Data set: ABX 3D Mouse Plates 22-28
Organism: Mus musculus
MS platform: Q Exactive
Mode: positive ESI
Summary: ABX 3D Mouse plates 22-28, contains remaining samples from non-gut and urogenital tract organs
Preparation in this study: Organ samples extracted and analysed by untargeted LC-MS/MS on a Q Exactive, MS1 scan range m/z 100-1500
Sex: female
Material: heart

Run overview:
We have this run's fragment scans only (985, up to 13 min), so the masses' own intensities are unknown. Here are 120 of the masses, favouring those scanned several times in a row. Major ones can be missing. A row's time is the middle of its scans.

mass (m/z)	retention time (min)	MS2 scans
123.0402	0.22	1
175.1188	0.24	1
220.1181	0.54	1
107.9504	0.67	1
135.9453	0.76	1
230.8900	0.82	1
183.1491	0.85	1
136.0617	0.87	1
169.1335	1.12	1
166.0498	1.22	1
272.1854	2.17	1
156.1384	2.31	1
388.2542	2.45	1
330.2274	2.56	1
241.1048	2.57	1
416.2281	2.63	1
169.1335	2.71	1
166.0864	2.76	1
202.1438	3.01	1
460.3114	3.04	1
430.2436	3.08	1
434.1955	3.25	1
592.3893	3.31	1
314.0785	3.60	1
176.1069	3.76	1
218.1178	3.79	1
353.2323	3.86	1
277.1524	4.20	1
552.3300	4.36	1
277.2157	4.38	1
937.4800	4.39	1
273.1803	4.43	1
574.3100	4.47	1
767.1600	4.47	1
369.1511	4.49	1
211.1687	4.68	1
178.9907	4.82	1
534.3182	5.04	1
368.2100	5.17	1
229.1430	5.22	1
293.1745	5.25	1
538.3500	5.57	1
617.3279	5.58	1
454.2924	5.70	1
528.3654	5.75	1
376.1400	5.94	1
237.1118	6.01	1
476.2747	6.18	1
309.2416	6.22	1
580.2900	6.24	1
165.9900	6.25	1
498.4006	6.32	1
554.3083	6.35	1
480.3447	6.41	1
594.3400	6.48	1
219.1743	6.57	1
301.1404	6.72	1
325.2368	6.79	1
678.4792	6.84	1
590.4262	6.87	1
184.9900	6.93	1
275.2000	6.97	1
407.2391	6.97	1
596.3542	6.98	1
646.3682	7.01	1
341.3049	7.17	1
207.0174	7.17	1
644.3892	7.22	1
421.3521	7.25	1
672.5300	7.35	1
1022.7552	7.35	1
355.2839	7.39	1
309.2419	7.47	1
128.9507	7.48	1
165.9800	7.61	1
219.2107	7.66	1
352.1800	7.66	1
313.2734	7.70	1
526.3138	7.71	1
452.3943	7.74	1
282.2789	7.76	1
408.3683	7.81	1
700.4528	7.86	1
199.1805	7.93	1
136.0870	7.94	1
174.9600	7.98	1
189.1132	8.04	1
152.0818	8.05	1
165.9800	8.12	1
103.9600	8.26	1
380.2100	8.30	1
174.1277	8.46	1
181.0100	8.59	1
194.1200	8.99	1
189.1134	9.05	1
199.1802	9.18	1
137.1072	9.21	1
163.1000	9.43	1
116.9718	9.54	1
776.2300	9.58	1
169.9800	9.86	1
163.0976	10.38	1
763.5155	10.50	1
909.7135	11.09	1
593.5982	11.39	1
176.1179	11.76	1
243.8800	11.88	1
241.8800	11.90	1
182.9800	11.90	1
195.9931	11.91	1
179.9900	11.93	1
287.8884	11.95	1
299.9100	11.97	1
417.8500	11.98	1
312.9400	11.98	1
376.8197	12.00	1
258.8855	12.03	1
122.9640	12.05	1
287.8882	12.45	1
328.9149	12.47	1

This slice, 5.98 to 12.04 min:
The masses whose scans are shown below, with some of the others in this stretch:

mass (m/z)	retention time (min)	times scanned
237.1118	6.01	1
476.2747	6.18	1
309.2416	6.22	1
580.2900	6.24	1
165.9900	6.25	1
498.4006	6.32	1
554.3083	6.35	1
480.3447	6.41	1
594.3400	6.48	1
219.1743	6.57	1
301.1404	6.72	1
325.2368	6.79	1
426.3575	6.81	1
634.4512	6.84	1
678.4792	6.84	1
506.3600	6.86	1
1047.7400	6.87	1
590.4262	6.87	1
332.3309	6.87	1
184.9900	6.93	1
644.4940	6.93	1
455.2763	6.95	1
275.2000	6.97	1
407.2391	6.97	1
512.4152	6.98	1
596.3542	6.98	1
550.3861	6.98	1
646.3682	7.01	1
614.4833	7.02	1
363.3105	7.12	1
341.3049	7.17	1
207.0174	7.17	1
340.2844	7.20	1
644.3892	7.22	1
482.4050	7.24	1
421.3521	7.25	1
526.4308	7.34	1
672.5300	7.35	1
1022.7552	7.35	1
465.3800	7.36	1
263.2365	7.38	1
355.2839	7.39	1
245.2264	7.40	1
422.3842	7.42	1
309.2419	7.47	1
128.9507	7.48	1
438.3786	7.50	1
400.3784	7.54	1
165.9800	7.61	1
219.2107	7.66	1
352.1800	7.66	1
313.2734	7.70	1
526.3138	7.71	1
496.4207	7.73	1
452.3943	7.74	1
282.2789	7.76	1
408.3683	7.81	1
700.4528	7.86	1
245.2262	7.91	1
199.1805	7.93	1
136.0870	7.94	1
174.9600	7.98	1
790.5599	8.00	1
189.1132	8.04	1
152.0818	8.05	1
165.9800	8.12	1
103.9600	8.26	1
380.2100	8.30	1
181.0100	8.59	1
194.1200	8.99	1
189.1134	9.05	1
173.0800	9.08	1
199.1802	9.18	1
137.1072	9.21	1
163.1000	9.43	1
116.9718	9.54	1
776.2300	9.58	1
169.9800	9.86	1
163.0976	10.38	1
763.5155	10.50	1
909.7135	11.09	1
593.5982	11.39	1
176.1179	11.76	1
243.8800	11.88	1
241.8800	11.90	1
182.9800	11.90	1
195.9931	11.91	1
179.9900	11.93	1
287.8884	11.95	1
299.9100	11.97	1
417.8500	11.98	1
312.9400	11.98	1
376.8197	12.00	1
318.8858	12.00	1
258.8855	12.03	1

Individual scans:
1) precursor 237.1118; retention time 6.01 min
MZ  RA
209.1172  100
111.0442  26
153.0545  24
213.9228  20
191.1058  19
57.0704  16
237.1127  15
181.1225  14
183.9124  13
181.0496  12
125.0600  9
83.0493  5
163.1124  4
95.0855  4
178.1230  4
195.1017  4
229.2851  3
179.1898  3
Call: Ion formula C13H17O4+; adduct and structure open.
Annotated peaks:
- 57.0704: C4H9+
- 83.0493: C5H7O+
- 95.0855: C7H11+
- 111.0442: C6H7O2+
- 125.0600: C7H9O2+
- 153.0545: C8H9O3+
- 163.1124: C11H15O+
- 181.0496: C9H9O4+
- 181.1225: C11H17O2+
- 191.1058: C12H15O2+
- 209.1172: C12H17O3+
- 237.1127: precursor
Candidates for C13H16O4 [M+H]+, with the chance of each:
- CC1(C)CC(=O)C2=C(C1)OC1OC(=O)CC21C, p=7%
- CC1(C)CC(=O)C2=C(C1)OC1(CCC(=O)O1)C2, p=6%
- something else, p=87%

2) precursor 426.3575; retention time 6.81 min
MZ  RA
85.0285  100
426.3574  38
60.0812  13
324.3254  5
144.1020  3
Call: Ion formula C25H48NO4+; adduct and structure open. Likely class: Fatty Acyls.
Annotated peaks:
- 60.0812: C3H10N+
- 85.0285: C4H5O2+
- 324.3254: C21H42NO+
- 426.3574: precursor

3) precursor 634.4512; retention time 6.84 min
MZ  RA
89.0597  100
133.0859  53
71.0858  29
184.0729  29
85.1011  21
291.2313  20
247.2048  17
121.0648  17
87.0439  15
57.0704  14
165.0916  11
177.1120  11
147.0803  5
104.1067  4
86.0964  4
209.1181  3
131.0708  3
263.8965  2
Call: Level 3: C33H60O10 | [M+NH4]+ | Nonoxynol-9 or isomer | C(COCCO)OCCOCCOCCOCCOCCOCCOCCOc1ccc(CCCCCCCCC)cc1. Compound class: Phenol ethers.
Annotated peaks:
- 57.0704: C4H9+
- 71.0858: C5H11+
- 85.1011: C6H13+
- 87.0439: C4H7O2+
- 89.0597: C4H9O2+
- 121.0648: C8H9O+
- 131.0708: C6H11O3+
- 133.0859: C6H13O3+
- 147.0803: C10H11O+
- 165.0916: C10H13O2+
- 177.1120: C8H17O4+
- 209.1181: C12H17O3+
- 247.2048: C17H27O+
- 291.2313: C19H31O2+

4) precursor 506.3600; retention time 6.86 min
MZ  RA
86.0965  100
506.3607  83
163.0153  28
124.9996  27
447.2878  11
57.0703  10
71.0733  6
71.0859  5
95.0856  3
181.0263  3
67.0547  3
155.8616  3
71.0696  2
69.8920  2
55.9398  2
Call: Ion formula C26H53NO6P+; adduct and structure open. Likely class: Glycerophospholipids.
Annotated peaks:
- 57.0703: C4H9+
- 71.0859: C5H11+
- 86.0965: C5H12N+
- 124.9996: C2H6O4P+
- 163.0153: C5H8O4P+
- 447.2878: C23H44O6P+
- 506.3607: precursor

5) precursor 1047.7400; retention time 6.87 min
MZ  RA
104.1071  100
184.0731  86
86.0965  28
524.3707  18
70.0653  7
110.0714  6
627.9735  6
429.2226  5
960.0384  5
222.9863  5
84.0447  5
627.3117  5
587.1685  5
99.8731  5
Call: Ion formula C52H109N2O14P2+; adduct and structure open. Likely class: Glycerophospholipids.
Annotated peaks:
- 70.0653: C4H8N+
- 84.0447: C4H6NO+
- 86.0965: C5H12N+
- 104.1071: C5H14NO+
- 184.0731: C5H15NO4P+

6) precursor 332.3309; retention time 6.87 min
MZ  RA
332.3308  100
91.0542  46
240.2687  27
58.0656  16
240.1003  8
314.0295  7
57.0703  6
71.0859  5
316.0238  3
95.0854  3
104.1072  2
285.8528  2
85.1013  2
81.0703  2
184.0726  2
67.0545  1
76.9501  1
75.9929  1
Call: [M]+ of C23H42N: Benzyl-dimethyl-tetradecylammonium, CCCCCCCCCCCCCC[N+](C)(C)Cc1ccccc1, or an isomer much like it. Likely class: Benzene and substituted derivatives.
Annotated peaks:
- 57.0703: C4H9+
- 58.0656: C3H8N+
- 71.0859: C5H11+
- 85.1013: C6H13+
- 91.0542: C7H7+
- 95.0854: C7H11+
- 240.2687: C16H34N+
- 332.3308: precursor

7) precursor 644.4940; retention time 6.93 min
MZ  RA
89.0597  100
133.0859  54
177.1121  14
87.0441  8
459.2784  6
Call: C32H70NO11+; most likely C32H66O11 as [M+NH4]+. No structure assigned. Likely class: Organooxygen compounds.
Annotated peaks:
- 87.0441: C4H7O2+
- 89.0597: C4H9O2+
- 133.0859: C6H13O3+
- 177.1121: C8H17O4+
- 459.2784: C20H43O11+
Candidates for C32H66O11 [M+NH4]+, with the chance of each:
- CCCCCCCCCCCCOCCOCCOCCOCCOCCOCCOCCOCCOCCOCCO, p=37%
- CC(C)CC(C)CC(CC(C)C)OCCOCCOCCOCCOCCOCCOCCOCCOCCOCCO, p=6%
- CCCCCCCCCCC(C)OCCOCCOCCOCCOCCOCCOCCOCCOCCOCCO (in silico), p=4%
- something else, p=53%

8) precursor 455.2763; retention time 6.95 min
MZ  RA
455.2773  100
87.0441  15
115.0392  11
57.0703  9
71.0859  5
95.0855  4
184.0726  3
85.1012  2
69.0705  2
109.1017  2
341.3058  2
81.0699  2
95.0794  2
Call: Tentatively CC(C)c1ccc2c(c1)CCC1C(C)(C(=O)OCCOCCOCCO)CCCC21C (C26H40O5, [M+Na]+). Likely class: Prenol lipids. Another ion of the same compound would help confirm this.
Annotated peaks:
- 57.0703: C4H9+
- 69.0705: C5H9+
- 71.0859: C5H11+
- 81.0699: C6H9+
- 85.1012: C6H13+
- 87.0441: C4H7O2+
- 95.0855: C7H11+
- 109.1017: C8H13+
- 115.0392: C5H7O3+
- 455.2773: precursor

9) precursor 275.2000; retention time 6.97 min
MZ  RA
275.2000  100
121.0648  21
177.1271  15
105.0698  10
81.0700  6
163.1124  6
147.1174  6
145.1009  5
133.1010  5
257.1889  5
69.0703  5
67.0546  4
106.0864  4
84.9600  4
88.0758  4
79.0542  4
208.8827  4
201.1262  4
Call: Ion formula C18H27O2+; adduct and structure open.
Annotated peaks:
- 67.0546: C5H7+
- 69.0703: C5H9+
- 79.0542: C6H7+
- 81.0700: C6H9+
- 105.0698: C8H9+
- 121.0648: C8H9O+
- 133.1010: C10H13+
- 145.1009: C11H13+
- 147.1174: C11H15+
- 163.1124: C11H15O+
- 177.1271: C12H17O+
- 257.1889: C18H25O+
- 275.2000: precursor

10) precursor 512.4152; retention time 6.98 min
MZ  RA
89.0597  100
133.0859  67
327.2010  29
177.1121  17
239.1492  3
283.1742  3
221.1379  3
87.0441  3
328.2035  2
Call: C26H58NO8+; most likely C26H54O8 as [M+NH4]+. No structure assigned. Likely class: Organooxygen compounds.
Annotated peaks:
- 89.0597: C4H9O2+
- 133.0859: C6H13O3+
- 177.1121: C8H17O4+
- 327.2010: C14H31O8+

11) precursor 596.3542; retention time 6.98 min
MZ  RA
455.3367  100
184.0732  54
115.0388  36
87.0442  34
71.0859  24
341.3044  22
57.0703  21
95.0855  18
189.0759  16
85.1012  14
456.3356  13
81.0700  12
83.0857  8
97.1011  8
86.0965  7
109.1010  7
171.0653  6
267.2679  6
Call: Ion formula C28H55NO10P+; adduct and structure open. Likely class: Glycerophospholipids.
Annotated peaks:
- 57.0703: C4H9+
- 71.0859: C5H11+
- 81.0700: C6H9+
- 83.0857: C6H11+
- 85.1012: C6H13+
- 86.0965: C5H12N+
- 87.0442: C4H7O2+
- 95.0855: C7H11+
- 97.1011: C7H13+
- 109.1010: C8H13+
- 115.0388: C5H7O3+
- 171.0653: C8H11O4+
- 184.0732: C5H15NO4P+
- 189.0759: C8H13O5+
- 267.2679: C18H35O+
- 341.3044: C21H41O3+
- 455.3367: C26H47O6+

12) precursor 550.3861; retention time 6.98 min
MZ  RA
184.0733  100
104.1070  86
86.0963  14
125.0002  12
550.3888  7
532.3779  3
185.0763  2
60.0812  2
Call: Level 3: LPC 20:1 | C28H56NO7P | [M+H]+. The chain is known only by its carbons and double bonds.
Annotated peaks:
- 86.0963: C5H12N+
- 104.1070: C5H14NO+
- 125.0002: C2H6O4P+
- 184.0733: C5H15NO4P+
- 550.3888: precursor

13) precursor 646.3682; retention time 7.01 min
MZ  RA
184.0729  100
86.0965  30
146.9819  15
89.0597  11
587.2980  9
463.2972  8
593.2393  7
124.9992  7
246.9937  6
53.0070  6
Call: Tentative composition C30H58NNaO10P+.
Annotated peaks:
- 86.0965: C5H12N+
- 89.0597: C4H9O2+
- 146.9819: C2H5NaO4P+
- 463.2972: C27H44O4P+
- 587.2980: C27H49NaO10P+

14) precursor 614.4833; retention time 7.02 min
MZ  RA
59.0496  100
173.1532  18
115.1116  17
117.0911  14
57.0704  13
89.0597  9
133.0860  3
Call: C31H68NO10+; most likely C31H64O10 as [M+NH4]+. No structure assigned. Likely class: Organooxygen compounds.
Annotated peaks:
- 57.0704: C4H9+
- 59.0496: C3H7O+
- 89.0597: C4H9O2+
- 115.1116: C7H15O+
- 117.0911: C6H13O2+
- 173.1532: C10H21O2+
Candidates for C31H64O10 [M+NH4]+, with the chance of each:
- CCCCOCC(C)OCC(C)OCC(C)OCC(C)OCC(C)OCC(C)OCC(C)OCC(C)OCC(C)O, p=46%
- CCCCOC(C)COC(C)COC(C)COC(C)COC(C)COC(C)COC(C)COC(C)COC(C)CO, p=9%
- something else, p=45%

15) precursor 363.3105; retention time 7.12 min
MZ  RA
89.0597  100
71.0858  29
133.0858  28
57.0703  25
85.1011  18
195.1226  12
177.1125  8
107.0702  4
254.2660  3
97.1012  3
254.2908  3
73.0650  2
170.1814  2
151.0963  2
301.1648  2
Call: Formula C20H42O5, ion [M+H]+. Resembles 3,6,9,12-Tetraoxatetracosan-1-ol (CCCCCCCCCCCCOCCOCCOCCOCCO) but not peak for peak; possibly an isomer. Chain, branch and double-bond positions are not determined.
Annotated peaks:
- 57.0703: C4H9+
- 71.0858: C5H11+
- 73.0650: C4H9O+
- 85.1011: C6H13+
- 97.1012: C7H13+
- 107.0702: C4H11O3+
- 151.0963: C6H15O4+
- 195.1226: C8H19O5+

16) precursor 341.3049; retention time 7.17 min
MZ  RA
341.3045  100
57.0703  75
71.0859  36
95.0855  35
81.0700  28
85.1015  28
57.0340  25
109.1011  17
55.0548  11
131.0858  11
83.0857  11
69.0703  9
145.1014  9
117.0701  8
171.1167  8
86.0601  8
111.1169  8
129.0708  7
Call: Ion formula C21H41O3+; adduct and structure open. Likely class: Glycerolipids.
Annotated peaks:
- 55.0548: C4H7+
- 57.0340: C3H5O+
- 57.0703: C4H9+
- 69.0703: C5H9+
- 71.0859: C5H11+
- 81.0700: C6H9+
- 83.0857: C6H11+
- 85.1015: C6H13+
- 95.0855: C7H11+
- 109.1011: C8H13+
- 111.1169: C8H15+
- 117.0701: C9H9+
- 131.0858: C10H11+
- 145.1014: C11H13+
- 341.3045: precursor

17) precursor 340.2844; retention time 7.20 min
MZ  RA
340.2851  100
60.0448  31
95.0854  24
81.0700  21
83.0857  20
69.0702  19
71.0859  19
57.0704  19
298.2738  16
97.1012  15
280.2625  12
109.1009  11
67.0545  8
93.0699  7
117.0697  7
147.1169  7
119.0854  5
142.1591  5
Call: Ion formula C20H38NO3+; adduct and structure open.
Annotated peaks:
- 57.0704: C4H9+
- 60.0448: C2H6NO+
- 67.0545: C5H7+
- 69.0702: C5H9+
- 71.0859: C5H11+
- 81.0700: C6H9+
- 83.0857: C6H11+
- 93.0699: C7H9+
- 95.0854: C7H11+
- 97.1012: C7H13+
- 109.1009: C8H13+
- 117.0697: C9H9+
- 119.0854: C9H11+
- 142.1591: C9H20N+
- 147.1169: C11H15+
- 280.2625: C18H34NO+
- 298.2738: C18H36NO2+
- 340.2851: precursor

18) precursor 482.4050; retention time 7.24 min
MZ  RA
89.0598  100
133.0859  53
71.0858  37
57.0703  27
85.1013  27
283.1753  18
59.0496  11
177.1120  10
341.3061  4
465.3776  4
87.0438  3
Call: C25H56NO7+; most likely C25H52O7 as [M+NH4]+. No structure assigned. Likely class: Organooxygen compounds.
Annotated peaks:
- 57.0703: C4H9+
- 59.0496: C3H7O+
- 71.0858: C5H11+
- 85.1013: C6H13+
- 283.1753: C12H27O7+
- 465.3776: C25H53O7+

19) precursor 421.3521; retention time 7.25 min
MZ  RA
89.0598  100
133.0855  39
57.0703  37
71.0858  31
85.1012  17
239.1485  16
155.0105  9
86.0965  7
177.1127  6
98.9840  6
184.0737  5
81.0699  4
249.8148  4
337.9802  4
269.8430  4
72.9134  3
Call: C23H49O6+; most likely C23H48O6 as [M+H]+. No structure assigned. Likely class: Organooxygen compounds.
Annotated peaks:
- 57.0703: C4H9+
- 71.0858: C5H11+
- 81.0699: C6H9+
- 85.1012: C6H13+
- 239.1485: C10H23O6+
Candidates for C23H48O6 [M+H]+, with the chance of each:
- 2-[2-[2-[2-(2-tridecoxyethoxy)ethoxy]ethoxy]ethoxy]ethanol, CCCCCCCCCCCCCOCCOCCOCCOCCOCCO, p=48%
- something else, p=52%

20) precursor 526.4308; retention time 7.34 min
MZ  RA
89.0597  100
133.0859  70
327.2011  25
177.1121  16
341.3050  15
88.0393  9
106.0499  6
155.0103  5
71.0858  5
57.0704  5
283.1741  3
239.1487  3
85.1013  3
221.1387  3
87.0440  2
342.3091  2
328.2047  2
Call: C27H60NO8+; most likely C27H56O8 as [M+NH4]+. No structure assigned. Likely class: Organooxygen compounds.
Annotated peaks:
- 57.0704: C4H9+
- 71.0858: C5H11+
- 327.2011: C14H31O8+
Candidates for C27H56O8 [M+NH4]+, with the chance of each:
- CCCCCCCCCCCCCOCCOCCOCCOCCOCCOCCOCCO, p=19%
- CCCCCCCCCCCC(C)OCCOCCOCCOCCOCCOCCOCCO (in silico), p=10%
- something else, p=71%

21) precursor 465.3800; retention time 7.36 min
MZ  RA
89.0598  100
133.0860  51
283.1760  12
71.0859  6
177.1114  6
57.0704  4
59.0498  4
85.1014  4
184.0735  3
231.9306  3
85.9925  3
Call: C25H53O7+; most likely C25H52O7 as [M+H]+. No structure assigned. Likely class: Organooxygen compounds.
Annotated peaks:
- 57.0704: C4H9+
- 59.0498: C3H7O+
- 71.0859: C5H11+
- 85.1014: C6H13+
- 283.1760: C12H27O7+
Candidates for C25H52O7 [M+H]+, with the chance of each:
- CCCCCCCCCCCCCOCCOCCOCCOCCOCCOCCO, p=18%
- CCCCCCCCCCCC(C)OCCOCCOCCOCCOCCOCCO (in silico), p=9%
- something else, p=73%

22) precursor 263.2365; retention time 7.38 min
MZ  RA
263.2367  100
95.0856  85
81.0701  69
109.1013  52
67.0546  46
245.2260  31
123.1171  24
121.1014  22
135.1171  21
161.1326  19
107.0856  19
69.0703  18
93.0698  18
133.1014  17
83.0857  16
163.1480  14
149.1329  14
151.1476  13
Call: Ion formula C18H31O+; adduct and structure open. Likely class: Fatty Acyls.
Annotated peaks:
- 67.0546: C5H7+
- 69.0703: C5H9+
- 81.0701: C6H9+
- 83.0857: C6H11+
- 93.0698: C7H9+
- 95.0856: C7H11+
- 107.0856: C8H11+
- 109.1013: C8H13+
- 121.1014: C9H13+
- 123.1171: C9H15+
- 133.1014: C10H13+
- 135.1171: C10H15+
- 149.1329: C11H17+
- 151.1476: C11H19+
- 161.1326: C12H17+
- 163.1480: C12H19+
- 245.2260: C18H29+
- 263.2367: precursor

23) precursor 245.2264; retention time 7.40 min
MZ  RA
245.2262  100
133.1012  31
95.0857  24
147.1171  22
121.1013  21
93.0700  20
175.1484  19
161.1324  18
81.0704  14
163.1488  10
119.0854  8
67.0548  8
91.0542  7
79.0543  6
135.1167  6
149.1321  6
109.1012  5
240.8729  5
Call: Ion formula C18H29+; adduct and structure open.
Annotated peaks:
- 67.0548: C5H7+
- 79.0543: C6H7+
- 81.0704: C6H9+
- 91.0542: C7H7+
- 93.0700: C7H9+
- 95.0857: C7H11+
- 109.1012: C8H13+
- 119.0854: C9H11+
- 121.1013: C9H13+
- 133.1012: C10H13+
- 135.1167: C10H15+
- 147.1171: C11H15+
- 149.1321: C11H17+
- 161.1324: C12H17+
- 163.1488: C12H19+
- 175.1484: C13H19+
- 245.2262: precursor

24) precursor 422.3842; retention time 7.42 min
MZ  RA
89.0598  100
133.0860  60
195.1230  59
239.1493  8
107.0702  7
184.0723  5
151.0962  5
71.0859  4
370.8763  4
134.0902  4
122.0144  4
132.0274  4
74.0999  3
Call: C23H52NO5+; most likely C23H48O5 as [M+NH4]+. No structure assigned.
Annotated peaks:
- 71.0859: C5H11+
- 107.0702: C4H11O3+
- 151.0962: C6H15O4+
- 195.1230: C8H19O5+
Candidates for C23H48O5 [M+NH4]+, with the chance of each:
- 2-[2-[2-(2-pentadecoxyethoxy)ethoxy]ethoxy]ethanol, CCCCCCCCCCCCCCCOCCOCCOCCOCCO, p=48%
- something else, p=52%

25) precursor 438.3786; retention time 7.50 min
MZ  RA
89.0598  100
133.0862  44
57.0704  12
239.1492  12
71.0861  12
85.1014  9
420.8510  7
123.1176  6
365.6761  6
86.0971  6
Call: C23H52NO6+; most likely C23H48O6 as [M+NH4]+. No structure assigned. Likely class: Organooxygen compounds.
Annotated peaks:
- 57.0704: C4H9+
- 71.0861: C5H11+
- 85.1014: C6H13+
- 123.1176: C9H15+
- 239.1492: C10H23O6+

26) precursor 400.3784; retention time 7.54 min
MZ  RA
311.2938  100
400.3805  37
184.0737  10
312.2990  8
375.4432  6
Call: Ion formula C24H50NO3+; adduct and structure open.
Annotated peaks:
- 311.2938: C20H39O2+
- 400.3805: precursor
Candidates for C24H50NO3 [M]+, with the chance of each:
- 2-hydroxyethyl-dimethyl-(2-octadecanoyloxyethyl)azanium, CCCCCCCCCCCCCCCCCC(=O)OCC[N+](C)(C)CCO, p=32%
- something else, p=68%

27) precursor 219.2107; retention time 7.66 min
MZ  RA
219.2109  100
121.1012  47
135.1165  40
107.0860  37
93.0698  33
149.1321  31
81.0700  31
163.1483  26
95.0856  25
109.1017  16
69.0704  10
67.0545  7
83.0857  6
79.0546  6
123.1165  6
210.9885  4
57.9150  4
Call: Ion formula C16H27+; adduct and structure open.
Annotated peaks:
- 67.0545: C5H7+
- 69.0704: C5H9+
- 79.0546: C6H7+
- 81.0700: C6H9+
- 83.0857: C6H11+
- 93.0698: C7H9+
- 95.0856: C7H11+
- 107.0860: C8H11+
- 109.1017: C8H13+
- 121.1012: C9H13+
- 123.1165: C9H15+
- 135.1165: C10H15+
- 149.1321: C11H17+
- 163.1483: C12H19+
- 219.2109: precursor

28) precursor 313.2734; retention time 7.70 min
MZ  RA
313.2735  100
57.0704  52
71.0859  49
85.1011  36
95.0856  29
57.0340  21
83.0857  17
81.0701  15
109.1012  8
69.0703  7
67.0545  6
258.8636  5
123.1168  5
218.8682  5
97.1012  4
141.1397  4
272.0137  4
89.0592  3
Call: Ion formula C19H37O3+; adduct and structure open. Likely class: Glycerolipids.
Annotated peaks:
- 57.0340: C3H5O+
- 57.0704: C4H9+
- 67.0545: C5H7+
- 69.0703: C5H9+
- 71.0859: C5H11+
- 81.0701: C6H9+
- 83.0857: C6H11+
- 85.1011: C6H13+
- 95.0856: C7H11+
- 97.1012: C7H13+
- 109.1012: C8H13+
- 123.1168: C9H15+
- 313.2735: precursor

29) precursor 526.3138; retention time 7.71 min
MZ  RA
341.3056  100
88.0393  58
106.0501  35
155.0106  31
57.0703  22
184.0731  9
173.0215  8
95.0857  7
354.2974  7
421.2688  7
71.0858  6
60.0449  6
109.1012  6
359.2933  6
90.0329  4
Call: [M+H]+ of C24H48NO9P. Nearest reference: LPS 18:0; the fit is partial. Branching and the place of the chain on the backbone are not determined. Class: lysophosphatidylserine.
Annotated peaks:
- 95.0857: C7H11+
- 106.0501: C3H8NO3+
- 109.1012: C8H13+
- 155.0106: C3H8O5P+
- 173.0215: C3H10O6P+
- 184.0731: C5H15NO4P+
- 341.3056: C21H41O3+

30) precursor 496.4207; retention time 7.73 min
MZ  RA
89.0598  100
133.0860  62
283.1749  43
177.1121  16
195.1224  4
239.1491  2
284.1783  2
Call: C26H58NO7+; most likely C26H54O7 as [M+NH4]+. No structure assigned. Likely class: Organooxygen compounds.
Annotated peaks:
- 283.1749: C12H27O7+

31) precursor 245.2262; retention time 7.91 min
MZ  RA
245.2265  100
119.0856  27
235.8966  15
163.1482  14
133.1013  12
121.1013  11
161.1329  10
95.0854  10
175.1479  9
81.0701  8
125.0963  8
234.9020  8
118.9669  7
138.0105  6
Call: Ion formula C18H29+; adduct and structure open.
Annotated peaks:
- 81.0701: C6H9+
- 95.0854: C7H11+
- 119.0856: C9H11+
- 121.1013: C9H13+
- 133.1013: C10H13+
- 161.1329: C12H17+
- 163.1482: C12H19+
- 175.1479: C13H19+
- 245.2265: precursor
Candidates for C18H30O [M+H-H2O]+, with the chance of each:
- octadeca-7,9,12,15-tetraen-6-ol, CCC=CCC=CCC=CC=CC(O)CCCCC, p=18%
- octadeca-4,6,9,12-tetraen-3-ol, CCCCCC=CCC=CCC=CC=CC(O)CC, p=7%
- octadeca-6,10,12,15-tetraen-9-ol, CCC=CCC=CC=CC(O)CC=CCCCCC, p=5%
- octadeca-3,5,9,12-tetraen-7-ol, CCC=CC=CC(O)CC=CCC=CCCCCC, p=4%
- something else, p=66%

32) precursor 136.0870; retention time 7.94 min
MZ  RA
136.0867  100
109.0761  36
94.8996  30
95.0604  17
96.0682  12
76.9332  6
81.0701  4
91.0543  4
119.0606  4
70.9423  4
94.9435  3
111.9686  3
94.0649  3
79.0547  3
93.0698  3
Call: Ion formula C7H10N3+; adduct and structure open.
Annotated peaks:
- 79.0547: C6H7+
- 81.0701: C6H9+
- 94.0649: C6H8N+
- 95.0604: C5H7N2+
- 109.0761: C6H9N2+
- 119.0606: C7H7N2+
- 136.0867: precursor

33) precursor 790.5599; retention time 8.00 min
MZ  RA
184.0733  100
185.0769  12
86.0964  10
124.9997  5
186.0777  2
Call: C42H81NO10P+; most likely C42H80NO10P as [M+H]+. No structure assigned. Likely class: Glycerophospholipids.
Annotated peaks:
- 86.0964: C5H12N+
- 124.9997: C2H6O4P+
- 184.0733: C5H15NO4P+

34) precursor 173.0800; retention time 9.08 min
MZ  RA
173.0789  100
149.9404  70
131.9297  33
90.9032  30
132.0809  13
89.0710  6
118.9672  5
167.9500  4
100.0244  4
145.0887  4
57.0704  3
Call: No formula scored well. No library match.

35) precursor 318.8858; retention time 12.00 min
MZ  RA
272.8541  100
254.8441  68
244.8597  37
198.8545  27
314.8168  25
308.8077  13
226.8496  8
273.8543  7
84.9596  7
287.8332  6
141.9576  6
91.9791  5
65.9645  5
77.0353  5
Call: Likely inorganic or metal-containing ion.

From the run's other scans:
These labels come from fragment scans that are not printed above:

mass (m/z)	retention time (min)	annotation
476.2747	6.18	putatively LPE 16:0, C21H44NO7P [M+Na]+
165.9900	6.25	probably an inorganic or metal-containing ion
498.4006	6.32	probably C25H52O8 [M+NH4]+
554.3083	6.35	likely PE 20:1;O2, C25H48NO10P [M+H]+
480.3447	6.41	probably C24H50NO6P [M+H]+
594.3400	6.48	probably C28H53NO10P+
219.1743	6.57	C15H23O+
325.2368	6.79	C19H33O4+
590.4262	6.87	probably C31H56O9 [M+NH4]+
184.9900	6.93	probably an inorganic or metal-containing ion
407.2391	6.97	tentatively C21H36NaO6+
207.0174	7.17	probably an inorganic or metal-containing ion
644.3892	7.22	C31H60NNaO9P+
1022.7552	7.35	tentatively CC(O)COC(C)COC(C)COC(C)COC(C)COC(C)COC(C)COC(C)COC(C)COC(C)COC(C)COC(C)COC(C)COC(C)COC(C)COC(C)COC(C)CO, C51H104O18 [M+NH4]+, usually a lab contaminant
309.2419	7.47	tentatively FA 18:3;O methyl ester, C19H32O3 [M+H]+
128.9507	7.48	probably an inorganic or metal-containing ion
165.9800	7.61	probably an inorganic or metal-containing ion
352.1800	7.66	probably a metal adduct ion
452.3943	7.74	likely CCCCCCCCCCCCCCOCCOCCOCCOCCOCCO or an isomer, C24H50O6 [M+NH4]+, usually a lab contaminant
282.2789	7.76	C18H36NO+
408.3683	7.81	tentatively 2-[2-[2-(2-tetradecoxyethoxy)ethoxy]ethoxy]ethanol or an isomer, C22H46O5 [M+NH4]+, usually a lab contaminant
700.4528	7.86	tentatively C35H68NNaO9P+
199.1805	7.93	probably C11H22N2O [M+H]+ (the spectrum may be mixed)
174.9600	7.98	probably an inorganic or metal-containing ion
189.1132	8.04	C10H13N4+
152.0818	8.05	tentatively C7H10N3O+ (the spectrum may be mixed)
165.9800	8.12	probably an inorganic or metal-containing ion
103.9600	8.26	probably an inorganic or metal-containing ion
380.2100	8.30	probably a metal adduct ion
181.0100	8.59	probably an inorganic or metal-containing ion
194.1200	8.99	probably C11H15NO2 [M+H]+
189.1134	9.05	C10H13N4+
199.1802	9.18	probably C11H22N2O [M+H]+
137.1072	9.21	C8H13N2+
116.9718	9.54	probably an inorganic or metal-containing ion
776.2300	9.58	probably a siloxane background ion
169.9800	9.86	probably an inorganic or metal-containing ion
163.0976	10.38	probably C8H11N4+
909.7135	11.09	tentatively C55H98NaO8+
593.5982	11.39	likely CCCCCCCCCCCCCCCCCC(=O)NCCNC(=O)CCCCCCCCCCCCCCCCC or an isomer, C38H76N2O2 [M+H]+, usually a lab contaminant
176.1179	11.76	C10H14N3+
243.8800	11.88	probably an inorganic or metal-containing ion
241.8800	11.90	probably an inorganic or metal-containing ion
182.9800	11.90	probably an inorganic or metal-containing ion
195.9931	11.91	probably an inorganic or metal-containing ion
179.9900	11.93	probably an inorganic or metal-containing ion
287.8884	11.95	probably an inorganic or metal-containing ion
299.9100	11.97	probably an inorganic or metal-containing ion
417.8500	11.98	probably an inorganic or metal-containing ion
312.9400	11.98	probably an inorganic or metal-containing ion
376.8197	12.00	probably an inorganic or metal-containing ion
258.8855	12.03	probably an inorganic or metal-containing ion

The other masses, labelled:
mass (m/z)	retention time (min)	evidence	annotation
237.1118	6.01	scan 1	C13H17O4+
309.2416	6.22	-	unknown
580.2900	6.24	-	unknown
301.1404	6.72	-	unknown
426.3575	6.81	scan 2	C25H48NO4+
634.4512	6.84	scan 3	tentatively Nonoxynol-9 or an isomer, C33H60O10 [M+NH4]+, usually a lab contaminant
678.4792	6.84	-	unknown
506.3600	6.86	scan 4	C26H53NO6P+
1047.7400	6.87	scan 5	C52H109N2O14P2+
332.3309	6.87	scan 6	Benzyl-dimethyl-tetradecylammonium or an isomer, C23H42N [M]+, usually a lab contaminant
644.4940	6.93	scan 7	probably C32H66O11 [M+NH4]+, in a PEG-type series, so probably a contaminant
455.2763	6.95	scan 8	tentatively CC(C)c1ccc2c(c1)CCC1C(C)(C(=O)OCCOCCOCCO)CCCC21C, C26H40O5 [M+Na]+, usually a lab contaminant
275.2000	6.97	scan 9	C18H27O2+
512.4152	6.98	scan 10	probably C26H54O8 [M+NH4]+, in a PEG-type series, so probably a contaminant
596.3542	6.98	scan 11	C28H55NO10P+
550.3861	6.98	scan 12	LPC 20:1, C28H56NO7P [M+H]+
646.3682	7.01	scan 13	tentatively C30H58NNaO10P+
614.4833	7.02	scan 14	probably C31H64O10 [M+NH4]+
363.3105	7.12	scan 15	tentatively 3,6,9,12-Tetraoxatetracosan-1-ol or an isomer, C20H42O5 [M+H]+, usually a lab contaminant
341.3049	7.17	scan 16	C21H41O3+
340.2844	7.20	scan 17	C20H38NO3+
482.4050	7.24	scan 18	probably C25H52O7 [M+NH4]+
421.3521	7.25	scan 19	probably C23H48O6 [M+H]+
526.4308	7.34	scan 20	probably C27H56O8 [M+NH4]+
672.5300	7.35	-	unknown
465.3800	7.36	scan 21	probably C25H52O7 [M+H]+
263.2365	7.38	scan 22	C18H31O+
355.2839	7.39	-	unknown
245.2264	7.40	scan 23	C18H29+
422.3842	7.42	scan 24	probably C23H48O5 [M+NH4]+
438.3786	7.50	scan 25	probably C23H48O6 [M+NH4]+
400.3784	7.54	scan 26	C24H50NO3+
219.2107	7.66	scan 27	C16H27+
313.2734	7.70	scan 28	C19H37O3+
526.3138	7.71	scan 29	tentatively LPS 18:0 or an isomer, C24H48NO9P [M+H]+
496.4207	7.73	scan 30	probably C26H54O7 [M+NH4]+, in a PEG-type series, so probably a contaminant
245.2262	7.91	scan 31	C18H29+
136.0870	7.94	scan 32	C7H10N3+
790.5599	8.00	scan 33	probably C42H80NO10P [M+H]+
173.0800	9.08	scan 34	unknown
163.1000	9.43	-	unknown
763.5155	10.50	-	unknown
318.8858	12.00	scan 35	probably an inorganic or metal-containing ion